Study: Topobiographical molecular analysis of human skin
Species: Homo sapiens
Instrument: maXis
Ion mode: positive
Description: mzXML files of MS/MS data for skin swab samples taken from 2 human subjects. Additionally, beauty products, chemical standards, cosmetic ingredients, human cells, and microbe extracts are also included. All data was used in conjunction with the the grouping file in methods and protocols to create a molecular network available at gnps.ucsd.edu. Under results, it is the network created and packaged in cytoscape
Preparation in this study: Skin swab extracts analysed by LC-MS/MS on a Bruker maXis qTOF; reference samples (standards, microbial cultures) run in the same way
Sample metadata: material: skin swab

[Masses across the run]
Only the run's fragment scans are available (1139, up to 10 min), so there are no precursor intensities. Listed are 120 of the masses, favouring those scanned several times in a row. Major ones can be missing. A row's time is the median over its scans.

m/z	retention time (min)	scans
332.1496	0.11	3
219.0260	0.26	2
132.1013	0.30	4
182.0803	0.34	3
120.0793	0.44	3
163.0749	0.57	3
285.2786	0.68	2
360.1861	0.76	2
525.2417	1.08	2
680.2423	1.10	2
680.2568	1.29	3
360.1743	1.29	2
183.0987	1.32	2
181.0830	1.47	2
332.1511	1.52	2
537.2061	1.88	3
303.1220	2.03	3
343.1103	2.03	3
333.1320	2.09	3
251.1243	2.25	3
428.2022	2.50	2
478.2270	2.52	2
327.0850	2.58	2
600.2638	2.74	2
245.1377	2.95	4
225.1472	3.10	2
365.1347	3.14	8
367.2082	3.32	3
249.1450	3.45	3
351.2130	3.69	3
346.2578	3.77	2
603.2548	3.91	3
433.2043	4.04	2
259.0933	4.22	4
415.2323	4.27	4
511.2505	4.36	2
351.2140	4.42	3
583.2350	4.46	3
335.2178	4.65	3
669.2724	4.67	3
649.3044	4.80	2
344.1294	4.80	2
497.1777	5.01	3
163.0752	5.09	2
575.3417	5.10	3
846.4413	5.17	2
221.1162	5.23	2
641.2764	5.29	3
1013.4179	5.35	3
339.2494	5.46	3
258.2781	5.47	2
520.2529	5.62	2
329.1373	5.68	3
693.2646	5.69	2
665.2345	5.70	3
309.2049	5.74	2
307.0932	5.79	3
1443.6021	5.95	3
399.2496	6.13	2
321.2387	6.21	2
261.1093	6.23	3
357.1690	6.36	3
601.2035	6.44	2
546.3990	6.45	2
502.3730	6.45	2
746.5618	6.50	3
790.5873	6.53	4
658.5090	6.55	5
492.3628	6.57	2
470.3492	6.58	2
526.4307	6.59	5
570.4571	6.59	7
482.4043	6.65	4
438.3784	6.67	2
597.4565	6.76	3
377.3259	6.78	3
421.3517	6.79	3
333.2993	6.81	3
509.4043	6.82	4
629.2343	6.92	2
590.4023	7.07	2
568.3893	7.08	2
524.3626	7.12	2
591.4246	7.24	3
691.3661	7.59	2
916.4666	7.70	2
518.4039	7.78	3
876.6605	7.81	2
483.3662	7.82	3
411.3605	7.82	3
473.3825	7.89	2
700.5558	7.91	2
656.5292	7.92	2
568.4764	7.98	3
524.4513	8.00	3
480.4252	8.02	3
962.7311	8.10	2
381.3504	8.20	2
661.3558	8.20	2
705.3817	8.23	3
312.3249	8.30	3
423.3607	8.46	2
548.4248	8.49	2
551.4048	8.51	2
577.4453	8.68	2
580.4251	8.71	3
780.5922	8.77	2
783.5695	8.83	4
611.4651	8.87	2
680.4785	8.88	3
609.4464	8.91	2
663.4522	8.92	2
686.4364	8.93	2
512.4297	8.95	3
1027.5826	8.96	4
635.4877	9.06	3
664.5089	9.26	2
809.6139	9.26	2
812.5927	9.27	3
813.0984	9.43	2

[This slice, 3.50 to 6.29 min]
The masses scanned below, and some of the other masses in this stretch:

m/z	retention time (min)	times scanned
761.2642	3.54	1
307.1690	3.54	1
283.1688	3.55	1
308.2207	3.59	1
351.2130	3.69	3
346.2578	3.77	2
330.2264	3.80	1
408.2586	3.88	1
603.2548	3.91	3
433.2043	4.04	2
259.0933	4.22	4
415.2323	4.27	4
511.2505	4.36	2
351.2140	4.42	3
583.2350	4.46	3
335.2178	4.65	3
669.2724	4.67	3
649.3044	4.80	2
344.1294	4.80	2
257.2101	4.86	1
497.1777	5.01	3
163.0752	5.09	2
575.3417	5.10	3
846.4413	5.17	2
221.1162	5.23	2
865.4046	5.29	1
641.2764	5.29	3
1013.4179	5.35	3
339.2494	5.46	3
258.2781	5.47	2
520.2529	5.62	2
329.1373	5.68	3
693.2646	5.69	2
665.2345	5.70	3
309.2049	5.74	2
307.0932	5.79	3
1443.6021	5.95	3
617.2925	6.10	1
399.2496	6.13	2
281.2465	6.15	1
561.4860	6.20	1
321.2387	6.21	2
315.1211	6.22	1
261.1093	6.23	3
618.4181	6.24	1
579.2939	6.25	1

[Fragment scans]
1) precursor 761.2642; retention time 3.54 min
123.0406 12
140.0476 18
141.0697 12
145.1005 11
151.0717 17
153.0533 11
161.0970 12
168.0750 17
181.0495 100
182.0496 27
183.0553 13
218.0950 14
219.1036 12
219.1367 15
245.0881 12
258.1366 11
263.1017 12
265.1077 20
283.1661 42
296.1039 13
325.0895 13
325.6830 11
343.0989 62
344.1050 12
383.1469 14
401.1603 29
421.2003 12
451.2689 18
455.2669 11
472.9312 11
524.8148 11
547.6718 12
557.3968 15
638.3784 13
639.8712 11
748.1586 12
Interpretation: C37H45O17+; most likely C37H44O17 as [M+H]+. No structure assigned. This scan alone may not settle the call. Confidence 0.87.
Fragment ions:
  451.2689 C25H39O7+
  383.1469 C22H23O6+
  343.0989 C15H19O9+
  325.0895 C15H17O8+
  283.1661 C19H23O2+
  265.1077 C14H17O5+
  245.0881 C7H17O9+
  219.1367 C14H19O2+
  181.0495 C9H9O4+
  161.0970 C11H13O+
  153.0533 C8H9O3+
  145.1005 C11H13+
  141.0697 C11H9+
Structure candidates for C37H44O17 [M+H]+, most likely first:
  COc1cc(C(=O)OCC2OC(Oc3c(OC)cc(C4OCC5C(c6cc(OC)c(O)c(OC)c6)OCC45)cc3OC)C(O)C(O)C2O)cc(OC)c1O (in silico): 0.17
  something else: 0.83

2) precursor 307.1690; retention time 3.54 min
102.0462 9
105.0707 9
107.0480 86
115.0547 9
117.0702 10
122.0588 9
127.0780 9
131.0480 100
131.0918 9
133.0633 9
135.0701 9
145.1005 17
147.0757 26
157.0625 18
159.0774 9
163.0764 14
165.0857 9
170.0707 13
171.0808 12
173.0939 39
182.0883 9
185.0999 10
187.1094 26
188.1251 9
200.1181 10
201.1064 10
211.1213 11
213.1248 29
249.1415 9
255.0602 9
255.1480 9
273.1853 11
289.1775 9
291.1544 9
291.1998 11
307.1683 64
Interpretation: Composition C21H23O2+; not identified further. This scan alone may not settle the call. Confidence 0.91.
Fragment ions:
  307.1683 precursor
  213.1248 C15H17O+
  187.1094 C13H15O+
  173.0939 C12H13O+
  171.0808 C12H11O+
  163.0764 C10H11O2+
  157.0625 C11H9O+
  145.1005 C11H13+
  133.0633 C9H9O+
  131.0480 C9H7O+
  117.0702 C9H9+
  115.0547 C9H7+
  107.0480 C7H7O+
  105.0707 C8H9+

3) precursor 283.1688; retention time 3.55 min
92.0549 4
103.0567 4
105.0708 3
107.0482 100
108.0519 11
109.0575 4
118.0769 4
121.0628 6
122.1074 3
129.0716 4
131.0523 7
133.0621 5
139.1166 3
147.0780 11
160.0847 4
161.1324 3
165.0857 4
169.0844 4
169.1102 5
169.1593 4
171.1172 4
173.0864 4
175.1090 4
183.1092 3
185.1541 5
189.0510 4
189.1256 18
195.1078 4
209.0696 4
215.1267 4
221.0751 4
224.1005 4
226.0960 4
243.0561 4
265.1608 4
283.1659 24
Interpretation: C19H23O2+; most likely C19H22O2 as [M+H]+. No structure assigned. Confidence 0.74.
Fragment ions:
  283.1659 precursor
  189.1256 C13H17O+
  147.0780 C10H11O+
  121.0628 C8H9O+
  107.0482 C7H7O+

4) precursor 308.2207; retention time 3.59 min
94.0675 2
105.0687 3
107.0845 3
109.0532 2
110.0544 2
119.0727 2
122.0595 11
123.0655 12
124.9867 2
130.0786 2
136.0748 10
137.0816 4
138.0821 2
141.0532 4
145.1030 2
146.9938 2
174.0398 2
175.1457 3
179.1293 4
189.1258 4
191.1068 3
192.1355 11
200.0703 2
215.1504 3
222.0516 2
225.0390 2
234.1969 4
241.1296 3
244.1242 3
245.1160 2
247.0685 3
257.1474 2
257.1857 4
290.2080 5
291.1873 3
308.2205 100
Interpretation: Ion formula probably C18H30NO3+. This scan alone may not settle the call. Confidence 0.73.
Fragment ions:
  308.2205 precursor
  290.2080 C18H28NO2+
  192.1355 C12H18NO+
  191.1068 C12H15O2+
  189.1258 C13H17O+
  175.1457 C13H19+
  141.0532 C7H9O3+
  136.0748 C8H10NO+
  122.0595 C7H8NO+
  107.0845 C8H11+
  105.0687 C8H9+
Structure candidates for C18H29NO3 [M+H]+, most likely first:
  1-hydroxy-12-(5-hydroxy-6-methylpyridin-2-yl)dodecan-6-one, Cc1nc(CCCCCCC(=O)CCCCCO)ccc1O: 0.12
  something else: 0.88

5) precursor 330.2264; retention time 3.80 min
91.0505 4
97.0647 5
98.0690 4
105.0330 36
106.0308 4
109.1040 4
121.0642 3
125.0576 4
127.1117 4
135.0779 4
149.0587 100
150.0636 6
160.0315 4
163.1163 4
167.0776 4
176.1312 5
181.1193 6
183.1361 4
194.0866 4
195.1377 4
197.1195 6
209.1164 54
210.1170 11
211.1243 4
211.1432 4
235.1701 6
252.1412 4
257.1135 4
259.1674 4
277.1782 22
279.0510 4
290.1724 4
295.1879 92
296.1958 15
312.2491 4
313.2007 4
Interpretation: C17H32NO5+; most likely C17H28O5 as [M+NH4]+. No structure assigned. Confidence 0.92.
Fragment ions:
  295.1879 C17H27O4+
  277.1782 C17H25O3+
  235.1701 C15H23O2+
  181.1193 C11H17O2+
  149.0587 C9H9O2+
  105.0330 C7H5O+
  97.0647 C6H9O+

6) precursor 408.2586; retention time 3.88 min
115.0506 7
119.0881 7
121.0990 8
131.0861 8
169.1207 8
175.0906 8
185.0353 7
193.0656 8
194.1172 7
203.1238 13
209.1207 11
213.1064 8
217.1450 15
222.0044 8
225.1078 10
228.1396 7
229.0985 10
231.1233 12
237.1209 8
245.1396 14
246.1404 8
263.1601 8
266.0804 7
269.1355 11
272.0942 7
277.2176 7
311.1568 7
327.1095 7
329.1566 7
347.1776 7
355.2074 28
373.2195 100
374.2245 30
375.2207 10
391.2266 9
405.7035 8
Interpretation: Composition C19H38NO8+; not identified further. This ion alone may not settle the call. Confidence 0.95.
Fragment ions:
  391.2266 C19H35O8+
  373.2195 C19H33O7+
  355.2074 C19H31O6+
  277.2176 C18H29O2+
  263.1601 C16H23O3+
  245.1396 C12H21O5+
  231.1233 C11H19O5+
  194.1172 C11H16NO2+
  193.0656 C14H9O+
  169.1207 C10H17O2+
  131.0861 C10H11+
  121.0990 C9H13+

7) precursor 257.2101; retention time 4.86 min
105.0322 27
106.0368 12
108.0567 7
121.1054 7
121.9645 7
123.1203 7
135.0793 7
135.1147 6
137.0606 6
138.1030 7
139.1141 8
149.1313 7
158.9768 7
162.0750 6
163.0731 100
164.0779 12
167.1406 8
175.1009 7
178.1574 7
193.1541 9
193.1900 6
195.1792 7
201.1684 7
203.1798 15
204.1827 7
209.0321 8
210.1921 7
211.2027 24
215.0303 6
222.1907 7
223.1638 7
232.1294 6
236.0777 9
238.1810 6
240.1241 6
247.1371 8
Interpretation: Ion formula probably C15H29O3+. This ion alone may not settle the call. Much of the strong signal is not assigned to this ion.

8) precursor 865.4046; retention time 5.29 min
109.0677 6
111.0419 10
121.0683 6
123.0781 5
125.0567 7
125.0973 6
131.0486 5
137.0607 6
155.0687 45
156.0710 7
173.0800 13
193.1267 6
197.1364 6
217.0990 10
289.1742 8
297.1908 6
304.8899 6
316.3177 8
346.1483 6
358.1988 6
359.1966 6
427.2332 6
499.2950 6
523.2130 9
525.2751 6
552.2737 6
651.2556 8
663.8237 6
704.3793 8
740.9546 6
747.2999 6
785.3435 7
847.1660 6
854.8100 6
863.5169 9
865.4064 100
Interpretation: Composition C40H65O20+; not identified further. This ion alone may not settle the call. Confidence 0.91.
Fragment ions:
  865.4064 precursor
  785.3435 C34H57O20+
  747.2999 C34H51O18+
  523.2130 C26H35O11+
  427.2332 C22H35O8+
  359.1966 C25H27O2+
  297.1908 C13H29O7+
  217.0990 C17H13+
  173.0800 C8H13O4+
  155.0687 C8H11O3+
  137.0607 C8H9O2+
  131.0486 C9H7O+
  125.0973 C8H13O+
  123.0781 C8H11O+
  111.0419 C6H7O2+

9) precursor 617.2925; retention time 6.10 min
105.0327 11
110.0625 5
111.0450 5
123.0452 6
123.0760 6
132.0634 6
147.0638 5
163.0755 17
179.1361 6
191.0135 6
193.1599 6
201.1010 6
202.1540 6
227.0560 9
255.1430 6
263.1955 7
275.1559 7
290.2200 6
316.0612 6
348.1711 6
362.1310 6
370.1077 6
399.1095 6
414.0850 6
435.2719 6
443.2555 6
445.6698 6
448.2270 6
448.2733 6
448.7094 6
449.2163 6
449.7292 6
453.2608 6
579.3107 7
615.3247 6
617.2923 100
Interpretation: Ion formula probably C31H46NaO11+. This ion alone may not settle the call. Confidence 0.74.
Fragment ions:
  617.2923 precursor
  263.1955 C15H28NaO2+
  255.1430 C10H23O7+
  227.0560 C10H11O6+
  163.0755 C10H11O2+
  147.0638 C6H11O4+
  123.0760 C6H12NaO+
  123.0452 C7H7O2+
  111.0450 C6H7O2+
  105.0327 C7H5O+

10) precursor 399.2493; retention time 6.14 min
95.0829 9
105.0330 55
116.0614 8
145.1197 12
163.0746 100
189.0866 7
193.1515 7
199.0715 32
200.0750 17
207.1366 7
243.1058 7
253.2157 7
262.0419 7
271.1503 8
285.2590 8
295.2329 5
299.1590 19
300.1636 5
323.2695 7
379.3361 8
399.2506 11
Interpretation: [M+H]+ of C18H39O7P, probably Tri(butoxyethyl)phosphate, CCCCOCCOP(=O)(OCCOCCCC)OCCOCCCC. Confidence 0.71. Class: Organic phosphoric acids and derivatives.
Fragment ions:
  399.2506 precursor
  299.1590 C12H28O6P+
  253.2157 C16H29O2+
  207.1366 C13H19O2+
  199.0715 C6H16O5P+
  163.0746 C10H11O2+
  145.1197 C8H17O2+
  105.0330 C7H5O+
Structure candidates for C18H39O7P [M+H]+, most likely first:
  Tri(butoxyethyl)phosphate, CCCCOCCOP(=O)(OCCOCCCC)OCCOCCCC: 0.77
  tris[1-(2-methylpropoxy)ethyl] phosphate, CC(C)COC(C)OP(=O)(OC(C)OCC(C)C)OC(C)OCC(C)C: 0.04
  tris[2-(2-methylpropoxy)ethyl] phosphate, CC(C)COCCOP(=O)(OCCOCC(C)C)OCCOCC(C)C: 0.04
  something else: 0.15

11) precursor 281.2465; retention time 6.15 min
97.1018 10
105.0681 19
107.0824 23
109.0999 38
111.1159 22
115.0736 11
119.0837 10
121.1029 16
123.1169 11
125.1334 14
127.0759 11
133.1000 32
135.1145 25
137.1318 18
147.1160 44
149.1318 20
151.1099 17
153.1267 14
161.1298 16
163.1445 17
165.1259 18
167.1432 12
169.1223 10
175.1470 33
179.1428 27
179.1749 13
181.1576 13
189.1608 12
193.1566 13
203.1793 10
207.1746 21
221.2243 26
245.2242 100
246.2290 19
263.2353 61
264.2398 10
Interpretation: C18H33O2+; most likely C18H32O2 as [M+H]+. No structure assigned. Confidence 0.79.
Fragment ions:
  263.2353 C18H31O+
  245.2242 C18H29+
  221.2243 C16H29+
  207.1746 C14H23O+
  203.1793 C15H23+
  193.1566 C13H21O+
  181.1576 C12H21O+
  179.1428 C12H19O+
  169.1223 C10H17O2+
  167.1432 C11H19O+
  165.1259 C11H17O+
  153.1267 C10H17O+
  151.1099 C10H15O+
  149.1318 C11H17+
  147.1160 C11H15+
  137.1318 C10H17+
  135.1145 C10H15+
  133.1000 C10H13+
  127.0759 C7H11O2+
  125.1334 C9H17+
  123.1169 C9H15+
  119.0837 C9H11+
  115.0736 C6H11O2+
  111.1159 C8H15+
  109.0999 C8H13+
  105.0681 C8H9+
  97.1018 C7H13+

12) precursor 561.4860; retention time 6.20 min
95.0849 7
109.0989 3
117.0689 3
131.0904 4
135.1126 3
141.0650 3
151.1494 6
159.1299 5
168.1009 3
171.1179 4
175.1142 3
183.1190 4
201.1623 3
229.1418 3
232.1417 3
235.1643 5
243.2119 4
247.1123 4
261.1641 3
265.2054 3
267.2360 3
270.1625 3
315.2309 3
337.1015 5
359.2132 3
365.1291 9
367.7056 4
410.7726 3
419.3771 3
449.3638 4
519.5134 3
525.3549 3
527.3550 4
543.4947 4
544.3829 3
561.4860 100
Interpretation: Ion formula probably C36H65O4+. This ion alone may not settle the call.

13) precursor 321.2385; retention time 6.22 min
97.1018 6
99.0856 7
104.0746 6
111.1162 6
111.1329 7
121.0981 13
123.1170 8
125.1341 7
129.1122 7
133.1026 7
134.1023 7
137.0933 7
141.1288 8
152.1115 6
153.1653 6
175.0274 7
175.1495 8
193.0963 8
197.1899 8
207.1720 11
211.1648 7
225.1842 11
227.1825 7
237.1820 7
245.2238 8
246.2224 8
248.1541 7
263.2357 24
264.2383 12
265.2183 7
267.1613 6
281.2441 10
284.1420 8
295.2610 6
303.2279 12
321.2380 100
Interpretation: Ion formula probably C20H33O3+. This scan alone may not settle the call.

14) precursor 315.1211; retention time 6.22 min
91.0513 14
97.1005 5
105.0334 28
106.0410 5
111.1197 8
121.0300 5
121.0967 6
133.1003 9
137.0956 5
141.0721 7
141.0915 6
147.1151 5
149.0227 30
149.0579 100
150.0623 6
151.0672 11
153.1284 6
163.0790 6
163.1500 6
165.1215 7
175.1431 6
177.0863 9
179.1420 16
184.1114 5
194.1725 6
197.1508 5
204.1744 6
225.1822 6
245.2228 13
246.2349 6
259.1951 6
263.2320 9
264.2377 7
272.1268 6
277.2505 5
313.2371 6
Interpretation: Tentatively Diethylene glycol dibenzoate, O=C(OCCOCCOC(=O)c1ccccc1)c1ccccc1 (C18H18O5, [M+H]+). This scan alone may not settle the call. Confidence 0.67.
Fragment ions:
  149.0579 C9H9O2+
  149.0227 C8H5O3+
  147.1151 C11H15+
  141.0915 C8H13O2+
  137.0956 C9H13O+
  133.1003 C10H13+
  105.0334 C7H5O+
  97.1005 C7H13+
Structure candidates for C18H18O5 [M+H]+, most likely first:
  Diethylene glycol dibenzoate, O=C(OCCOCCOC(=O)c1ccccc1)c1ccccc1: 0.67
  something else: 0.33

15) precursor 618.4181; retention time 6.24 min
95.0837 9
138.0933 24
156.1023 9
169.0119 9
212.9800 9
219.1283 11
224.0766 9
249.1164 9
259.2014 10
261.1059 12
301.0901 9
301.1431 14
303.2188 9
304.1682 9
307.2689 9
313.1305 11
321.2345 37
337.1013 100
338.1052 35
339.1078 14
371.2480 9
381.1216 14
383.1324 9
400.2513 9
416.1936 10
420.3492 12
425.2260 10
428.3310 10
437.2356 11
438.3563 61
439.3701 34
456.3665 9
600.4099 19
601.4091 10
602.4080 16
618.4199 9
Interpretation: Ion formula probably C32H60NO10+.

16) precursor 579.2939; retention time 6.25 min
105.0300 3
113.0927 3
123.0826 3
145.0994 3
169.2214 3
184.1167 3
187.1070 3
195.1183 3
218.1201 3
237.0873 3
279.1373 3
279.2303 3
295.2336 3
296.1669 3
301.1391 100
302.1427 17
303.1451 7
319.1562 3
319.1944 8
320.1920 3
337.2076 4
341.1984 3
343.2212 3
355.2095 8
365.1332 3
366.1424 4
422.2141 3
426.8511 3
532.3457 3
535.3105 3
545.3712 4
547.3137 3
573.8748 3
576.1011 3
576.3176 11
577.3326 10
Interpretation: Ion formula probably C32H44NaO8+. This scan alone may not settle the call. Confidence 0.87.

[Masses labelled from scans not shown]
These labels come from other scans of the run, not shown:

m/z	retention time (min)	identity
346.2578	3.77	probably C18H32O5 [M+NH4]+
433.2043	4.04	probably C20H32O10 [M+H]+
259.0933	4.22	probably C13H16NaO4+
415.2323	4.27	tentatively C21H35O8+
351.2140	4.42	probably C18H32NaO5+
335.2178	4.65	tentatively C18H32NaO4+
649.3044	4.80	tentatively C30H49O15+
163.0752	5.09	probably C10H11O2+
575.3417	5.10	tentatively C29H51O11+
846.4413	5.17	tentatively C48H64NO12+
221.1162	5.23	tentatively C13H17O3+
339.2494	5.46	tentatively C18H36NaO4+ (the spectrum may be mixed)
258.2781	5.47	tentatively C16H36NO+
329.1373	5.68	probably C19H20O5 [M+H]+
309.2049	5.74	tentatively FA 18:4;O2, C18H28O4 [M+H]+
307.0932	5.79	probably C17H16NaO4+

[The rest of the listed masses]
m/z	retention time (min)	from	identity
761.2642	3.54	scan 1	probably C37H44O17 [M+H]+
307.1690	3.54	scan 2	probably C21H23O2+
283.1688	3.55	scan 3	probably C19H22O2 [M+H]+
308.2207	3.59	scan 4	tentatively C18H30NO3+
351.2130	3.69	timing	probably [M+Na]+ of the molecule that gives 346.2578 (C18H32O5)
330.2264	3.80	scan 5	probably C17H28O5 [M+NH4]+
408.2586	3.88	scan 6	probably C19H38NO8+
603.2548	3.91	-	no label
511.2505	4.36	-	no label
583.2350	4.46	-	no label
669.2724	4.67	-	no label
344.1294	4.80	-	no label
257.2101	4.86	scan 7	tentatively C15H29O3+ (the spectrum may be mixed)
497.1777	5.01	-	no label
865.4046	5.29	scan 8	probably C40H65O20+
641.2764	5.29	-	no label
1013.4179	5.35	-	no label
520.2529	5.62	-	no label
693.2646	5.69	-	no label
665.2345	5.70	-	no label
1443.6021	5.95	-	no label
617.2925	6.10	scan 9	tentatively C31H46NaO11+
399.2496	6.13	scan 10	likely Tri(butoxyethyl)phosphate, C18H39O7P [M+H]+, usually a lab contaminant
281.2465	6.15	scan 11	probably C18H32O2 [M+H]+
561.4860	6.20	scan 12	tentatively C36H65O4+
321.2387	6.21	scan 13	tentatively C20H33O3+
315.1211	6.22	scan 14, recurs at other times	tentatively Diethylene glycol dibenzoate, C18H18O5 [M+H]+, usually a lab contaminant (perhaps background, or a peak's tail)
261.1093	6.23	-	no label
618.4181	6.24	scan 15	tentatively C32H60NO10+
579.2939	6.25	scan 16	tentatively C32H44NaO8+

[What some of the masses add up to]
- At 3.77 min, 2 masses probably come from one molecule, C18H32O5: 346.2578 [M+NH4]+ and 351.2130 [M+Na]+.